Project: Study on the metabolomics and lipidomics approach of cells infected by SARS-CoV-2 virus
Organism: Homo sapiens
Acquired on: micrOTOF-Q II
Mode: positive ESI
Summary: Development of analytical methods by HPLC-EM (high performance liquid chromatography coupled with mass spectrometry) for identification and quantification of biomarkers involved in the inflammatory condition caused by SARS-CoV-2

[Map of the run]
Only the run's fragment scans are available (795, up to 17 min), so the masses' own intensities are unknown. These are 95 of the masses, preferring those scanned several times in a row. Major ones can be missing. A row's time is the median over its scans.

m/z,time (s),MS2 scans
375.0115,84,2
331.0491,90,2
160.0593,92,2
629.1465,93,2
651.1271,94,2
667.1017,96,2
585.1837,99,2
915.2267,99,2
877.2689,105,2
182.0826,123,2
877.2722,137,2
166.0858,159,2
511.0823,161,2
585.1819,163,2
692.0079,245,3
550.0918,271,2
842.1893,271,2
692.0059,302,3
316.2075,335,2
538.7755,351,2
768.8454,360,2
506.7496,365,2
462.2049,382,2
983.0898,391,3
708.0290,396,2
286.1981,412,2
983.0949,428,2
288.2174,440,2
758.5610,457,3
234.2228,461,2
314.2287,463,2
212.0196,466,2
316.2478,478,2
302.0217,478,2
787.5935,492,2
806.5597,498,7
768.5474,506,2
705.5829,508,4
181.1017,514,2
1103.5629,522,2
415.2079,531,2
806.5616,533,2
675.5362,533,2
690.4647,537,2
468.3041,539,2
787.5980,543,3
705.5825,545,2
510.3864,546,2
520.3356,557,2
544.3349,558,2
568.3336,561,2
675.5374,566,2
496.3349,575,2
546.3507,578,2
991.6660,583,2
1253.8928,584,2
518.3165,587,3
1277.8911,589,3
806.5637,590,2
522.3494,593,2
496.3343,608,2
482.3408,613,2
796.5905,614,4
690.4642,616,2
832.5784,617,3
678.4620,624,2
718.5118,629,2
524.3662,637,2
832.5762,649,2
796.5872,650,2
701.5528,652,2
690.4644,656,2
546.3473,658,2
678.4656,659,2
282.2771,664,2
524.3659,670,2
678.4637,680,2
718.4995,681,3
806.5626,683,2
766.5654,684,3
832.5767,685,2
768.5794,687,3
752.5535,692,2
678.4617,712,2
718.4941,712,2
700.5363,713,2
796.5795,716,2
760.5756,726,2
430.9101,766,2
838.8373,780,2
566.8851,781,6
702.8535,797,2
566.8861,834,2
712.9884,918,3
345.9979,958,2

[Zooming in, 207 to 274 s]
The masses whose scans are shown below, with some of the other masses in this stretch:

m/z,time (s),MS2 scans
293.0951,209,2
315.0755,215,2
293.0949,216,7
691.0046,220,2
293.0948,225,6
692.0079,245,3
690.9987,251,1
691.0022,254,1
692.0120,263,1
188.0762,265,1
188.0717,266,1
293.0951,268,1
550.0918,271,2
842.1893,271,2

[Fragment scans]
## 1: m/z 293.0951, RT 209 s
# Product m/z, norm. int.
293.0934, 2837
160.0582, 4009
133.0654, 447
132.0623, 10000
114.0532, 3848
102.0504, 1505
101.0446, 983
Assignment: Composition C10H17N2O8+; not identified further. A better scan would help confirm this.

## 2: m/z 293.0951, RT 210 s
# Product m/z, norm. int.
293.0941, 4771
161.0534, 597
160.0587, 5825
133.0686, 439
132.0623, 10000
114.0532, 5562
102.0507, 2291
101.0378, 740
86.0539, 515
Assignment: Best ion formula, uncertain: C10H17N2O8+. A better scan would help confirm this.

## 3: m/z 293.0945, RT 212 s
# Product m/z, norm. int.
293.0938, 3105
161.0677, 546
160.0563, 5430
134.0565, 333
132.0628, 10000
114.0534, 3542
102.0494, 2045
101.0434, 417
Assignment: Composition C10H17N2O8+; not identified further. A better scan would help confirm this.

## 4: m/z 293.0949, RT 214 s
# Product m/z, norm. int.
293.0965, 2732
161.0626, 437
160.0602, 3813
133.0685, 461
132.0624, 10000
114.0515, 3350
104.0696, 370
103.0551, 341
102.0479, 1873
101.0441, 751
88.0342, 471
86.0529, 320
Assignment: Composition C10H17N2O8+; not identified further. A better scan would help confirm this.

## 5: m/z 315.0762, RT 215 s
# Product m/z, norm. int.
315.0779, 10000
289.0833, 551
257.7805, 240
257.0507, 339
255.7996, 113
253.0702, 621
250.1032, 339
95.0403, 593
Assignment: Best ion formula, uncertain: C10H16N2NaO8+. Another ion of the same compound would help confirm this.

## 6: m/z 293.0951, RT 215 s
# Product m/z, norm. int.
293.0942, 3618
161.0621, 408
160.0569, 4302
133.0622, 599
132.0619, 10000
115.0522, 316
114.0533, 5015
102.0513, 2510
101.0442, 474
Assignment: Composition C10H17N2O8+; not identified further. A better scan would help confirm this.

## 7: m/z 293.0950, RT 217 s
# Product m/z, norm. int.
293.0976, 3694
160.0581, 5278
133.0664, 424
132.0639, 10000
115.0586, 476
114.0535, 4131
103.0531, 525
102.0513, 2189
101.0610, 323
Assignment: [M+H]+ of C10H16N2O8, probably EDTA, O=C(O)CN(CCN(CC(=O)O)CC(=O)O)CC(=O)O. A better scan would help confirm this.
Chance of each structure for C10H16N2O8 [M+H]+: EDTA, O=C(O)CN(CCN(CC(=O)O)CC(=O)O)CC(=O)O (0.70) | O=COCN(CCN(CC(=O)O)CC(=O)O)CC(=O)O (0.04) | O=CC(O)N(CCN(CC(=O)O)CC(=O)O)CC(=O)O (0.04) | other (0.22)
Assigned peaks: 114.0535 = C5H8NO2+ | 132.0639 = C5H10NO3+ | 293.0976 = C10H17N2O8+ (precursor)

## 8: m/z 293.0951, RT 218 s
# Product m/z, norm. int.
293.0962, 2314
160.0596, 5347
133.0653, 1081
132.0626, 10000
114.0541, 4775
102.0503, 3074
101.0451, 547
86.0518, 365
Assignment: Composition C10H17N2O8+; not identified further. A better scan would help confirm this.

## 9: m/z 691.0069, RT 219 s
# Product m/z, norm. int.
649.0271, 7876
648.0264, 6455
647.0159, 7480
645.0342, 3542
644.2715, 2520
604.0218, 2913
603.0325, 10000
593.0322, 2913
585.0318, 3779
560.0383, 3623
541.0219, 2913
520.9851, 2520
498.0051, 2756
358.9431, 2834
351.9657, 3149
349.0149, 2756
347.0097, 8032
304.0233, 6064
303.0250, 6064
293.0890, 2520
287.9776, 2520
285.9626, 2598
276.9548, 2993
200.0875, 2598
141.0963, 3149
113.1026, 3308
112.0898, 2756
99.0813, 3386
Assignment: Precursor loses CO2 to 647.0159, H3PO4 to 593.0322. No formula scored well. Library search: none.

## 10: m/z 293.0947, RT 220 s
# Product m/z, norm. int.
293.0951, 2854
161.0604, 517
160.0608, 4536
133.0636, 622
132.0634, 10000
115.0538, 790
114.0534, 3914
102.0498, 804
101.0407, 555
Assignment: Best ion formula, uncertain: C10H17N2O8+. A better scan would help confirm this.

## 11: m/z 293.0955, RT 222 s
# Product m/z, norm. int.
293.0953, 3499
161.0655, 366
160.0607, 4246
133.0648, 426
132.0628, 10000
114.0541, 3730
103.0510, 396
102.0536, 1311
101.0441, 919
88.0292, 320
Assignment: Composition C10H17N2O8+; not identified further. A better scan would help confirm this.

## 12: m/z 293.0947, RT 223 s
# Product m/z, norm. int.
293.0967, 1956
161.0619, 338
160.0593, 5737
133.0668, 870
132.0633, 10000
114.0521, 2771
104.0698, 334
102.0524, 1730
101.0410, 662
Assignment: Composition C10H17N2O8+; not identified further. A better scan would help confirm this.

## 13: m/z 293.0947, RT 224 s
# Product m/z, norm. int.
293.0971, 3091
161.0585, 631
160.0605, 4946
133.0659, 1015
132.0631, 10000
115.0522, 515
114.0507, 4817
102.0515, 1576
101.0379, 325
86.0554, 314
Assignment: Composition C10H17N2O8+; not identified further. A better scan would help confirm this.

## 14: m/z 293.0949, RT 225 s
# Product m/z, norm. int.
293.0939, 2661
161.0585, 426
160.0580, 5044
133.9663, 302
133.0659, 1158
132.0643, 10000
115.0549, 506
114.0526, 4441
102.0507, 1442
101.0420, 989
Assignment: Composition C10H17N2O8+; not identified further. A better scan would help confirm this.

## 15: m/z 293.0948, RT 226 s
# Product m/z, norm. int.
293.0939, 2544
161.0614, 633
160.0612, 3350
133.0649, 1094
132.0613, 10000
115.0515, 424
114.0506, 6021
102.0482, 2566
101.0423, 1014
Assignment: Composition C10H17N2O8+; not identified further. A better scan would help confirm this. Much of the strong signal is not assigned to this ion.

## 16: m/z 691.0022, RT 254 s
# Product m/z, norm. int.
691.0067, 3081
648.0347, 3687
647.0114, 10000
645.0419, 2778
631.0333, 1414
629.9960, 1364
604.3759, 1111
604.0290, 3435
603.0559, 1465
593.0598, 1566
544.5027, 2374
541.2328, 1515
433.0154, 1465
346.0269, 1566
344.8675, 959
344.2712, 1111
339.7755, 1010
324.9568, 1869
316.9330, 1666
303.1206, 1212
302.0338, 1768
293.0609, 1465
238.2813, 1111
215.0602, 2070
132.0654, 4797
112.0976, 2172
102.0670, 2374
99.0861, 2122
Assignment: Precursor loses CO2 to 647.0114. By mass alone: 132.0654 C5H10NO3+. No formula scored well. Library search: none.

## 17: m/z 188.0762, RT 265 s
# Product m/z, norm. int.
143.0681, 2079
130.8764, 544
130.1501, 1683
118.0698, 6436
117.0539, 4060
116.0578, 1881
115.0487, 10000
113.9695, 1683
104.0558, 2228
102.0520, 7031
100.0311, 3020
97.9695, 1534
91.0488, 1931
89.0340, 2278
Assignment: By mass alone: 115.0487 C4H7N2O2+. No formula scored well. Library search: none.

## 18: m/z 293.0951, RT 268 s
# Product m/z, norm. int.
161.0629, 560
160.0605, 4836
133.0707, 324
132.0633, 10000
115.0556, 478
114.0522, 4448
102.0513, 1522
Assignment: [M+H]+ of EDTA (C10H16N2O8); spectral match. OC(=O)CN(CCN(CC(=O)O)CC(=O)O)CC(=O)O.
Assigned peaks: 160.0605 = C6H10NO4+ (*CCN(CC(=O)O)CC(=O)O)

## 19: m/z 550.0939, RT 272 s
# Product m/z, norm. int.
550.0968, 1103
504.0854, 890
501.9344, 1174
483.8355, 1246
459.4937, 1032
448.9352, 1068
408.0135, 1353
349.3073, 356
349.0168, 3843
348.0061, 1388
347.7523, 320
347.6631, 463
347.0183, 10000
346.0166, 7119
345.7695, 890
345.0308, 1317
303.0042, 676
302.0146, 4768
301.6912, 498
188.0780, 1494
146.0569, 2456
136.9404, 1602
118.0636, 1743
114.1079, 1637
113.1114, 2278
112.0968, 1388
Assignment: Precursor loses C8H13NO5 to 347.0183. By mass alone: 118.0636 C8H8N+. No formula scored well. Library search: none.

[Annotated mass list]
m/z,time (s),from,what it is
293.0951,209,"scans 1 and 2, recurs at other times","probably C10H17N2O8+ (perhaps background, or a peak's tail)"
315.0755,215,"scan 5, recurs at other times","tentatively C10H16N2NaO8+ (perhaps background, or a peak's tail)"
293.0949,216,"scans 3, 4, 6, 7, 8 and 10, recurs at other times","likely EDTA, C10H16N2O8 [M+H]+, usually a lab contaminant (perhaps background, or a peak's tail)"
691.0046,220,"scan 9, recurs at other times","unknown (perhaps background, or a peak's tail)"
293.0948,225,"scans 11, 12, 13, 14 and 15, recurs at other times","probably C10H17N2O8+ (perhaps background, or a peak's tail)"
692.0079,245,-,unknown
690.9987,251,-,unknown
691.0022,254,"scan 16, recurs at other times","unknown (perhaps background, or a peak's tail)"
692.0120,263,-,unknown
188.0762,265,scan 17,unknown
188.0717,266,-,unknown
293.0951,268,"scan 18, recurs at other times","putatively EDTA, C10H16N2O8 [M+H]+, usually a lab contaminant (perhaps background, or a peak's tail)"
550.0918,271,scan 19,unknown
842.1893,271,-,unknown